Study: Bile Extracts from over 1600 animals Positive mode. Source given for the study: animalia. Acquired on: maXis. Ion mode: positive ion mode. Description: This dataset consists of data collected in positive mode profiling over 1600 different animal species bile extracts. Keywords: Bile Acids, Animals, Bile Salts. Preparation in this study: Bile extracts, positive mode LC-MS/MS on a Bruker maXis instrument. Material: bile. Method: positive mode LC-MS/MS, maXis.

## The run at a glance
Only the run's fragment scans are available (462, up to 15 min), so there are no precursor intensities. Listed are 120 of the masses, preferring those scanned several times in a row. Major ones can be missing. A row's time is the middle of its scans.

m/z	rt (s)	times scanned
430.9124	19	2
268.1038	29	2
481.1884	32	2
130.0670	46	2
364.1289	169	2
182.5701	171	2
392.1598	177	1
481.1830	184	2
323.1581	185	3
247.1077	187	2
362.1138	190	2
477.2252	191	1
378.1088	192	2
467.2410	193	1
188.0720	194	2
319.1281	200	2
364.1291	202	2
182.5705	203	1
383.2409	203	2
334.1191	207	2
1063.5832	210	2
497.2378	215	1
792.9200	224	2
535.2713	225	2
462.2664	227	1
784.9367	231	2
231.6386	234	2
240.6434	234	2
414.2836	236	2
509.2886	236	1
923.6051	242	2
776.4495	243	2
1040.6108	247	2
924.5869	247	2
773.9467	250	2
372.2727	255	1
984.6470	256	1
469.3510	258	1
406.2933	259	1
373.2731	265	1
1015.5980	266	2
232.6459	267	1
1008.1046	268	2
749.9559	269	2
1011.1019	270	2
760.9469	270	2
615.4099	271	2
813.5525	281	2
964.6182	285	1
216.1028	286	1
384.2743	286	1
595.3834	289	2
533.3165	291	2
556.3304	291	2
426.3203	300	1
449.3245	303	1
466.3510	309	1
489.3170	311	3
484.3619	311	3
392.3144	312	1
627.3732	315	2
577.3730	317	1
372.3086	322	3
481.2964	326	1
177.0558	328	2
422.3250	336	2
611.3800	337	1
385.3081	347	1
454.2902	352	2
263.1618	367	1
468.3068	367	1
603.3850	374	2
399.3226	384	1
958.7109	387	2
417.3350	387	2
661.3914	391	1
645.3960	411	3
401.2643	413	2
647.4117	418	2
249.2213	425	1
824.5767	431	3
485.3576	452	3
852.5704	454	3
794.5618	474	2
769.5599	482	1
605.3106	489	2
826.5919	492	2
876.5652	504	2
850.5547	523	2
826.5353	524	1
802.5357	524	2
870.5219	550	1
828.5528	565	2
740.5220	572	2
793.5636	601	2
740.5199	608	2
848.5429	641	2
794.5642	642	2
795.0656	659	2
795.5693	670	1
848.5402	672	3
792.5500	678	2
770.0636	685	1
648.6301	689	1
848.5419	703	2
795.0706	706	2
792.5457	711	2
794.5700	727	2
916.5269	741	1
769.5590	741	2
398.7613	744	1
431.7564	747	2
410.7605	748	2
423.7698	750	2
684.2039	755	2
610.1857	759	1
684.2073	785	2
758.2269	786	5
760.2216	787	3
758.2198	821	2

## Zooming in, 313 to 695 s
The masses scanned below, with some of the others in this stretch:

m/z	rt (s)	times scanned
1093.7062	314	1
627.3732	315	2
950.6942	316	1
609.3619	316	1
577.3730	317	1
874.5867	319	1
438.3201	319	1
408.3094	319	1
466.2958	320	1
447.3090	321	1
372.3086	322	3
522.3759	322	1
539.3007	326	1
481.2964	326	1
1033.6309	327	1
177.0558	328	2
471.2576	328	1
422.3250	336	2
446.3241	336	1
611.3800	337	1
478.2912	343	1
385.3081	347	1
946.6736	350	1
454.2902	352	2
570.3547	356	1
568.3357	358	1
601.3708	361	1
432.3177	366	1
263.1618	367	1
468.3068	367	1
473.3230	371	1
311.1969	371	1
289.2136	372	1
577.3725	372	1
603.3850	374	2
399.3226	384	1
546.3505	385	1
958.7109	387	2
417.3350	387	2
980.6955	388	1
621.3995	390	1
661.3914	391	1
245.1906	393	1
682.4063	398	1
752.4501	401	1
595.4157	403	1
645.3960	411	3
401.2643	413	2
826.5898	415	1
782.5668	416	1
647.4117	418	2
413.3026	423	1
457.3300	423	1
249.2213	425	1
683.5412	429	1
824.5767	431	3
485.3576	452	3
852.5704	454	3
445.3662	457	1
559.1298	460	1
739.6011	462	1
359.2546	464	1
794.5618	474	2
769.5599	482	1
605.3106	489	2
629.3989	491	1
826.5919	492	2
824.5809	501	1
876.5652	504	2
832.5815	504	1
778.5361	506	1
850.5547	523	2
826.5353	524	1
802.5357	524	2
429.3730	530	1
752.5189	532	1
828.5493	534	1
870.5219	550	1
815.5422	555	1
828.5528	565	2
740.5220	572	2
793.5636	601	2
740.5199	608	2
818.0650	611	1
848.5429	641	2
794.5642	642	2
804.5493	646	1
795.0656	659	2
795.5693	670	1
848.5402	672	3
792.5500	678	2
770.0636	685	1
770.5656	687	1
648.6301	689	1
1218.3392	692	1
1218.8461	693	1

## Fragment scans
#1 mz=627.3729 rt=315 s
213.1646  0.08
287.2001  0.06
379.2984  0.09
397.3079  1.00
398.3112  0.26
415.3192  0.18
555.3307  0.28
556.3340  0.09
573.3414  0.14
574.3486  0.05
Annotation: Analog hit: Cholic acid glucuronide | CC(CCC(=O)O)C1CCC2C3C(O)CC4CC(OC5OC(C(=O)O)C(O)C(O)C5O)CCC4(C)C3CC(O)C12C | [M+H]+ | delta +42.0470 | +C3H6. Likely C33H54O11, observed as [M+H]+. The link is tentative.
Peaks:
- 213.1646 = C16H21+
- 287.2001 = C19H27O2+
- 397.3079 = C27H41O2+
- 415.3192 = C27H43O3+
- 573.3414 = C33H49O8+ loss of 3 H2O

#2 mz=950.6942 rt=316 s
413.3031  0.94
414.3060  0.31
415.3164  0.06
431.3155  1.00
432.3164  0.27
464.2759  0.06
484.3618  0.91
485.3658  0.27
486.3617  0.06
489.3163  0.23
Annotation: Likely formula C27H46O6 ([2M+NH4]+, ion C54H96NO12+). Likely class: Steroids and steroid derivatives. Another ion of the same compound would help confirm this.
Peaks:
- 413.3031 = C27H41O3+
- 431.3155 = C27H43O4+
- 486.3617 = C30H48NO4+
- 489.3163 = C36H41O+

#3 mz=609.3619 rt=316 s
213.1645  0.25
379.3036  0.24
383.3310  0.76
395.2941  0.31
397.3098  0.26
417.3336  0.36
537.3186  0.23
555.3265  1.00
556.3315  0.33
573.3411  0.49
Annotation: Tentative composition C33H53O10+.
Peaks:
- 213.1645 = C16H21+
- 379.3036 = C20H43O6+
- 383.3310 = C27H43O+
- 395.2941 = C27H39O2+
- 397.3098 = C27H41O2+
- 417.3336 = C27H45O3+
- 537.3186 = C33H45O6+
- 573.3411 = C33H49O8+ loss of 2 H2O

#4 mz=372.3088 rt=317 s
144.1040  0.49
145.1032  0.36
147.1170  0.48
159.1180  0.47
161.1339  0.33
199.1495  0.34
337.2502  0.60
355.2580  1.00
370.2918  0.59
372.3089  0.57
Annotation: Tentative composition C21H42NO4+. This scan alone may not settle the call. Some main peaks are unassigned, so the spectrum may be mixed.

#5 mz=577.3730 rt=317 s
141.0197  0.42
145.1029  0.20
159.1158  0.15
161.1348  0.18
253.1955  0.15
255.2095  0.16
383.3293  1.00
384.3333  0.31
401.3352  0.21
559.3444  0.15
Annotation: Composition C33H53O8+; not identified further.
Peaks:
- 141.0197 = C6H5O4+
- 159.1158 = C12H15+
- 253.1955 = C19H25+
- 255.2095 = C19H27+
- 383.3293 = C27H43O+

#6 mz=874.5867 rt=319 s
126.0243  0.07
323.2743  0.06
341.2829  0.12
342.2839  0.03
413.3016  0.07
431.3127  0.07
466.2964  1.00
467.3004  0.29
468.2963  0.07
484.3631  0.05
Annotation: Likely formula C50H83NO9S ([M+H]+, ion C50H84NO9S+). Likely class: Steroids and steroid derivatives.
Peaks:
- 323.2743 = C24H35+
- 341.2829 = C24H37O+

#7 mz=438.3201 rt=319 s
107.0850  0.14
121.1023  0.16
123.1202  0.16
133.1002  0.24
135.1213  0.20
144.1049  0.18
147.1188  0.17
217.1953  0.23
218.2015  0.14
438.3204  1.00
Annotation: By mass alone: 121.1023 C9H13+.

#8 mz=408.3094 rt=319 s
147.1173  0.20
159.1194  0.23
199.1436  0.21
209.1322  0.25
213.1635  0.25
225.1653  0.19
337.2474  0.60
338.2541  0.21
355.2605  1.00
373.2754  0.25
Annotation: Likely formula C24H38O4 ([M+NH4]+, ion C24H42NO4+).

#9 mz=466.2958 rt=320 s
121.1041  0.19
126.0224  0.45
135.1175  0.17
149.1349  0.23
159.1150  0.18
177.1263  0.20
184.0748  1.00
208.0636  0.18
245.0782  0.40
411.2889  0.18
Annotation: By mass alone: 135.1175 C10H15+.

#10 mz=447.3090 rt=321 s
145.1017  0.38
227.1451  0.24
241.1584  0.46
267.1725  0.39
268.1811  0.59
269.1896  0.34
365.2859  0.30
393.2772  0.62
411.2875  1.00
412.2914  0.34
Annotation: [M+H]+ of C27H42O5; a weak lead is 7alpha,12alpha-dihydroxy-3-oxocholest-4-en-27-oic acid, CC(CCCC(C)C1CCC2C3C(O)CC4=CC(=O)CCC4(C)C3CC(O)C12C)C(=O)O or something close to it. Likely class: Steroids and steroid derivatives.
Peaks:
- 145.1017 = C11H13+
- 227.1451 = C16H19O+
- 241.1584 = C17H21O+
- 269.1896 = C19H25O+
- 365.2859 = C26H37O+
- 393.2772 = C27H37O2+ loss of 3 H2O
- 411.2875 = C27H39O3+ loss of 2 H2O
Candidates for C27H42O5 [M+H]+, with the chance of each:
- 7alpha,12alpha-dihydroxy-3-oxocholest-4-en-27-oic acid, CC(CCCC(C)C1CCC2C3C(O)CC4=CC(=O)CCC4(C)C3CC(O)C12C)C(=O)O, p=0.48
- CC(CCC(=O)C(C)(C)O)C1CCC2C3C(O)CC4=CC(=O)CCC4(C)C3CC(O)C12C, p=0.05
- other, p=0.47

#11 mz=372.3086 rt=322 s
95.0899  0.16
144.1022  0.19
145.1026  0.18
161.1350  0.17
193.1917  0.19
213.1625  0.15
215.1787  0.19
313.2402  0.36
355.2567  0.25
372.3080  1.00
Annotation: By mass alone: 145.1026 C11H13+.

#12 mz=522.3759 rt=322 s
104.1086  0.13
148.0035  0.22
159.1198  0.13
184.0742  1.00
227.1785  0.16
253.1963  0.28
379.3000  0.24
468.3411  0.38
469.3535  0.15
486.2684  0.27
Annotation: Unassigned.

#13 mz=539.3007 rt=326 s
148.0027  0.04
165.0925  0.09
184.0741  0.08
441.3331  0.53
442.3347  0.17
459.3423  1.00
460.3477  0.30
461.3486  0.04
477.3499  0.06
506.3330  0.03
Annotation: Likely formula C27H48O7S ([M+Na]+, ion C27H48NaO7S+). Likely class: Steroids and steroid derivatives.
Peaks:
- 165.0925 = C10H13O2+
- 441.3331 = C27H46NaO3+ loss of H2O4S
- 459.3423 = C27H48NaO4+ loss of SO3

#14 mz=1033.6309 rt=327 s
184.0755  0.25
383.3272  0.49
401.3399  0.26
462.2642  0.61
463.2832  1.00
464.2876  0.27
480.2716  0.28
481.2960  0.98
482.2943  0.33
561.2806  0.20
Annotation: Likely formula C27H48O7S ([2M+H]+, ion C54H97O14S2+). Another ion of the same compound would help confirm this.
Peaks:
- 401.3399 = C27H45O2+
- 463.2832 = C30H39O4+

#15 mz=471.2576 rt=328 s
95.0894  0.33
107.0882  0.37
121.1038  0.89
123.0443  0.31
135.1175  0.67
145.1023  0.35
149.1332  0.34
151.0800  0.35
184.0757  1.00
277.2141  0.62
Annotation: By mass alone: 149.1332 C11H17+, 145.1023 C11H13+, 135.1175 C10H15+.

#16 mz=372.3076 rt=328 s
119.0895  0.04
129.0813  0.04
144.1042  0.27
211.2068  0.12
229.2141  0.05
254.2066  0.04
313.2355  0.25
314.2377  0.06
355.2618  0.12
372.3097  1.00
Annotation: Tentative composition C21H42NO4+.

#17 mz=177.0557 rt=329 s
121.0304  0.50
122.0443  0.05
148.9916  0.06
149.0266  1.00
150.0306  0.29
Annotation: Composition C10H9O3+; not identified further. This scan alone may not settle the call. Some main peaks are unassigned, so the spectrum may be mixed.

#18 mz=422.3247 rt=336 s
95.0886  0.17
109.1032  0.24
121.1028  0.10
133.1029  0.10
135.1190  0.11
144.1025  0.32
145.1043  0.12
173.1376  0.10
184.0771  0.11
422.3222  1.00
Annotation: Unknown.

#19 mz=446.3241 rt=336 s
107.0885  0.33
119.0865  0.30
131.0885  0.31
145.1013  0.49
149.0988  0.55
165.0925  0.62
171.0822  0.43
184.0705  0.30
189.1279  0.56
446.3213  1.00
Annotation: By mass alone: 165.0925 C10H13O2+, 145.1013 C11H13+, 119.0865 C9H11+.

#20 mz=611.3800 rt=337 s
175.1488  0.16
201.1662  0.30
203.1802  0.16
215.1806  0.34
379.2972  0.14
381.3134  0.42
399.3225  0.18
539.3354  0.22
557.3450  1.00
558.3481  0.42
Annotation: Composition C33H55O10+; not identified further. Likely class: Steroids and steroid derivatives.
Peaks:
- 175.1488 = C13H19+
- 203.1802 = C15H23+
- 215.1806 = C16H23+
- 381.3134 = C27H41O+
- 539.3354 = C33H47O6+
- 557.3450 = C33H49O7+ loss of 3 H2O

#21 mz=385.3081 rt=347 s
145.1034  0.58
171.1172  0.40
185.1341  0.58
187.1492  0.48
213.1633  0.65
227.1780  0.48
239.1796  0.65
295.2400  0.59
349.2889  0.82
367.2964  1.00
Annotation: Likely formula C26H44O4 ([M+H-2H2O]+, ion C26H41O2+). Likely class: Steroids and steroid derivatives.
Peaks:
- 171.1172 = C13H15+
- 185.1341 = C14H17+
- 187.1492 = C14H19+
- 213.1633 = C16H21+
- 227.1780 = C17H23+
- 239.1796 = C18H23+
- 349.2889 = C26H37+ loss of 2 H2O
Candidates for C26H44O4 [M+H-2H2O]+, with the chance of each:
- CCC(=O)CCC(C)C1CCC2C3C(O)CC4CC(O)CCC4(C)C3CC(O)C12C, p=0.46
- CC(=O)CCC(C)C1CCC2C3C(O)CC4(C)CC(O)CCC4(C)C3CC(O)C12C, p=0.05
- other, p=0.49

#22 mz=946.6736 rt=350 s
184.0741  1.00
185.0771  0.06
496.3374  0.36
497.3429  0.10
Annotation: Tentative composition C51H97NO12P+.
Peaks:
- 184.0741 = C5H15NO4P+

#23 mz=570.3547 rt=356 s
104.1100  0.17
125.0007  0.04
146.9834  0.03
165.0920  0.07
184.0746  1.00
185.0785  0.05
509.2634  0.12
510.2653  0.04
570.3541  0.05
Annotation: Likely the lipid LPC 22:5 (C30H52NO7P, [M+H]+).
Peaks:
- 165.0920 = C10H13O2+
- 570.3541 = C30H53NO7P+ (precursor)

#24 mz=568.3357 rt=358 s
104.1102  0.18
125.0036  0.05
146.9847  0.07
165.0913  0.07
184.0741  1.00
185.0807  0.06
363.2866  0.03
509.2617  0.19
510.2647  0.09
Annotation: Likely the lipid LPC 22:6 (C30H50NO7P, [M+H]+).
Peaks:
- 146.9847 = C4H4O4P+
- 165.0913 = C10H13O2+
- 184.0741 = C5H15NO4P+
- 185.0807 = C9H13O4+

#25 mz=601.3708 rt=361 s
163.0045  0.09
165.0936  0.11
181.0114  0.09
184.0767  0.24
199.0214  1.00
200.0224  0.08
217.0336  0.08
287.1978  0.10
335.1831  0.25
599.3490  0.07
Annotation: Tentative composition C33H54NaO8+.
Peaks:
- 181.0114 = C6H6NaO5+
- 199.0214 = C6H8NaO6+
- 287.1978 = C17H28NaO2+
- 335.1831 = C17H28NaO5+

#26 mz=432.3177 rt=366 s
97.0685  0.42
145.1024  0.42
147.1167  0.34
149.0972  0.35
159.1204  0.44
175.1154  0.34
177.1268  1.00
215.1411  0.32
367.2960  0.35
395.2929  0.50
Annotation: By mass alone: 149.0972 C10H13O+, 147.1167 C11H15+, 145.1024 C11H13+.

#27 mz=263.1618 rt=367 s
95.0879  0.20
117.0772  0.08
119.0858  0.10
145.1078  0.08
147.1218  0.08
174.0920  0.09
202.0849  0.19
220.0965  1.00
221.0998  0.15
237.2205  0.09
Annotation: By mass alone: 145.1078 C5H13N4O+.

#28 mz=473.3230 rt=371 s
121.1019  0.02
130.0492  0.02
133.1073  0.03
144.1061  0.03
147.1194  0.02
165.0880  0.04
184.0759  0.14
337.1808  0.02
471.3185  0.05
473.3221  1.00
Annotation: By mass alone: 121.1019 C9H13+.

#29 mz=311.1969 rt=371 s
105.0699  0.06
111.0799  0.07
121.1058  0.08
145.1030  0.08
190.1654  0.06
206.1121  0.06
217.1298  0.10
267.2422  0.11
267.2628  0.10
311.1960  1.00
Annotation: Tentative composition C14H32O5P+. This scan alone may not settle the call.

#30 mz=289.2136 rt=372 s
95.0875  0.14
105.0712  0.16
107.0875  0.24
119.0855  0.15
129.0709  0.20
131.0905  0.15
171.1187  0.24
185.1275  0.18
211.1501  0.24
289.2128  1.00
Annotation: No confident match or formula.

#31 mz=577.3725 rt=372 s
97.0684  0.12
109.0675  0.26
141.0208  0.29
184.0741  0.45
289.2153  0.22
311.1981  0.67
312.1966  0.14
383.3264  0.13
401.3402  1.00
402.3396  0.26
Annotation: Losses from the precursor: C6H8O6 to 401.3402.

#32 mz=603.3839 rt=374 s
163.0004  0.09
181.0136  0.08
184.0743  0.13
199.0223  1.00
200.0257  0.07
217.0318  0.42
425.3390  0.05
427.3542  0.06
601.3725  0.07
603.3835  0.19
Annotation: Likely formula C33H56O8 ([M+Na]+, ion C33H56NaO8+). Likely class: Steroids and steroid derivatives.
Peaks:
- 163.0004 = C6H4NaO4+
- 181.0136 = C8H5O5+
- 199.0223 = C6H8NaO6+
- 217.0318 = C6H10NaO7+
- 427.3542 = C27H48NaO2+
- 603.3835 = C33H56NaO8+ (precursor)

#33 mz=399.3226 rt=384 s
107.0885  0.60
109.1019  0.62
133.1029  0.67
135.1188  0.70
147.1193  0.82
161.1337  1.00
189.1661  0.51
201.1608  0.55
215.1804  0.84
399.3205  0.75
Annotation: By mass alone: 161.1337 C12H17+, 109.1019 C8H13+.

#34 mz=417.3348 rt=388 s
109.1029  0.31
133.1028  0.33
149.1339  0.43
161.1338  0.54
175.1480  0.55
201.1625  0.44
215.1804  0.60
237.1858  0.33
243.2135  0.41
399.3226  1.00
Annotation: Composition C27H45O3+; not identified further. Likely class: Steroids and steroid derivatives.
Peaks:
- 149.1339 = C11H17+
- 161.1338 = C12H17+
- 175.1480 = C13H19+
- 201.1625 = C15H21+
- 215.1804 = C16H23+
- 237.1858 = C15H25O2+

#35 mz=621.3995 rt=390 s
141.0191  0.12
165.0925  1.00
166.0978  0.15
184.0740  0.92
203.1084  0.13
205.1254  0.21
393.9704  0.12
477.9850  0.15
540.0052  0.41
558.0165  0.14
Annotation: By mass alone: 165.0925 C10H13O2+.

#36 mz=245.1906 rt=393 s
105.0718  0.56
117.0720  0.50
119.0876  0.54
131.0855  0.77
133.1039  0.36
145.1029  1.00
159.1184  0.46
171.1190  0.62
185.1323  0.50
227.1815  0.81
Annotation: Losses from the precursor: H2O to 227.1815. By mass alone: 159.1184 C12H15+, 131.0855 C10H11+.

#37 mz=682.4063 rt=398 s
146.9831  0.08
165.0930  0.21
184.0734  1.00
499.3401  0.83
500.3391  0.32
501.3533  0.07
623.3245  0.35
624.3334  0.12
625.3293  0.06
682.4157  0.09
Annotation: Tentative composition C34H62NNaO9P+. This scan alone may not settle the call.

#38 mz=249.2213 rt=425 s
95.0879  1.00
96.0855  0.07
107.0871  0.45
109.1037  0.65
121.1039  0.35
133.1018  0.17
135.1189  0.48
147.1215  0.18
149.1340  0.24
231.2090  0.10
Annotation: Likely formula C17H28O ([M+H]+, ion C17H29O+). Some main peaks are unassigned, so the spectrum may be mixed.

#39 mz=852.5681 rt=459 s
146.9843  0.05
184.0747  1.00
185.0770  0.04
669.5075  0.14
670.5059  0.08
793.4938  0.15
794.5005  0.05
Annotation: Tentative composition C45H84NNaO10P+.
Peaks:
- 146.9843 = C4H4O4P+
- 794.5005 = C41H74NNaO10P+ loss of C4H10

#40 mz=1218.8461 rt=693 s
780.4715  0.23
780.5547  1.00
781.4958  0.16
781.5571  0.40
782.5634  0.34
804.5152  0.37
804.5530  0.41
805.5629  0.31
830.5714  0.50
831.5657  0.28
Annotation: Likely formula C62H111N11O13 ([M+H]+, ion C62H112N11O13+). Likely class: Peptidomimetics.

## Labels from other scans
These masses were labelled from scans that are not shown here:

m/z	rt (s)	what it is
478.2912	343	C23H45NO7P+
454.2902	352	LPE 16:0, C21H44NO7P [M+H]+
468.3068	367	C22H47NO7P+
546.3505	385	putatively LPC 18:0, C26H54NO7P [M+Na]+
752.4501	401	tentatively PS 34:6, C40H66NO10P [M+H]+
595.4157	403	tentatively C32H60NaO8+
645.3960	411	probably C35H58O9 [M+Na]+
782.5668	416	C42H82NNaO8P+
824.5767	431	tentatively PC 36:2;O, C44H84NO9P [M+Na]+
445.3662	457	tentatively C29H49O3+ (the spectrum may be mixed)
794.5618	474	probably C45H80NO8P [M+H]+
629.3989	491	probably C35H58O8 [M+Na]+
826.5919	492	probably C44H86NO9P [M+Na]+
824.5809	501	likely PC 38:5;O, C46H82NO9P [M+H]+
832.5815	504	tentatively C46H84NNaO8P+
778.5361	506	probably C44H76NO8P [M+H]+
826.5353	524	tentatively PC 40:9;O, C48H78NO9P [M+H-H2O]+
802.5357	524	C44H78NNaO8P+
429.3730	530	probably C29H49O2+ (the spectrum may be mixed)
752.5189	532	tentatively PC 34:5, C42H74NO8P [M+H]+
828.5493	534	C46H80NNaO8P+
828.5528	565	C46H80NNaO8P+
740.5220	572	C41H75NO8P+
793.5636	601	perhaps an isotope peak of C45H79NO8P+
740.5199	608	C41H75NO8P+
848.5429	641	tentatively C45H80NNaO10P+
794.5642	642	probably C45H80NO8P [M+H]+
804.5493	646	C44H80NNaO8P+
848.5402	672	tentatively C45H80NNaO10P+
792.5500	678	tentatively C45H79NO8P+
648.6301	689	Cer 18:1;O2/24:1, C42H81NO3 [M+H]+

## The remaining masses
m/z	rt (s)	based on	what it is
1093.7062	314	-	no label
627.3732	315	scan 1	probably C33H54O11 [M+H]+
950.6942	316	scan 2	probably C27H46O6 [2M+NH4]+
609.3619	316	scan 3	tentatively C33H53O10+
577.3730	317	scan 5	C33H53O8+
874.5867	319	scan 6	probably C50H83NO9S [M+H]+
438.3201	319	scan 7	no label
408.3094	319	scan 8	probably C24H38O4 [M+NH4]+
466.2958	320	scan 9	no label
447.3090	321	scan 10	tentatively 7alpha,12alpha-dihydroxy-3-oxocholest-4-en-27-oic acid or an isomer, C27H42O5 [M+H]+
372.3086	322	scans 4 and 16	tentatively C21H42NO4+ (the spectrum may be mixed)
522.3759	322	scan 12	no label
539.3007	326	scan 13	probably C27H48O7S [M+Na]+
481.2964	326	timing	probably [M+H-2H2O]+ of the molecule that gives 1033.6309 (C27H48O7S)
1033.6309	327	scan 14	probably C27H48O7S [2M+H]+
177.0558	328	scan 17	probably C10H9O3+ (the spectrum may be mixed)
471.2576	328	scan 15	no label
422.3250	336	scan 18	no label
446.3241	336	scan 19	no label
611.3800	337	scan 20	C33H55O10+
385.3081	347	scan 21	probably C26H44O4 [M+H-2H2O]+
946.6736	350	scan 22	tentatively C51H97NO12P+
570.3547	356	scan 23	likely LPC 22:5, C30H52NO7P [M+H]+
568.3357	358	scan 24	likely LPC 22:6, C30H50NO7P [M+H]+
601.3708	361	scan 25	tentatively C33H54NaO8+
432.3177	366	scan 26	no label
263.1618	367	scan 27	no label
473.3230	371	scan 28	no label
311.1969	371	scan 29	tentatively C14H32O5P+
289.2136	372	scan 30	no label
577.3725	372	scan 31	no label
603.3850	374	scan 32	probably C33H56O8 [M+Na]+
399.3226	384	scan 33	no label
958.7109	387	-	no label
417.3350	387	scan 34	C27H45O3+
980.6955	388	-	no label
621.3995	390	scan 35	no label
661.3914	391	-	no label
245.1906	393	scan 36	no label
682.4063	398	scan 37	tentatively C34H62NNaO9P+
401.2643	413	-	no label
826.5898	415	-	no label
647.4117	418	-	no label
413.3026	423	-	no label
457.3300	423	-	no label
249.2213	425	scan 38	probably C17H28O [M+H]+ (the spectrum may be mixed)
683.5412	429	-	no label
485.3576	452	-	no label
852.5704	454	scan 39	tentatively C45H84NNaO10P+
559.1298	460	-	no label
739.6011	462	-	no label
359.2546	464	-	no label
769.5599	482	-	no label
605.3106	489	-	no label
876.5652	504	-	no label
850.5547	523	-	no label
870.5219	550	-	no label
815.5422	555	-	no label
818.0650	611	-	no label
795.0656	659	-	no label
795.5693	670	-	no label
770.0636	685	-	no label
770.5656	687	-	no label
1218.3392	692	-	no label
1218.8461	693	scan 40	probably C62H111N11O13 [M+H]+

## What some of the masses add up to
- At 327 s, 2 masses probably come from one molecule, C27H48O7S: 1033.6309 [2M+H]+ and 481.2964 [M+H-2H2O]+.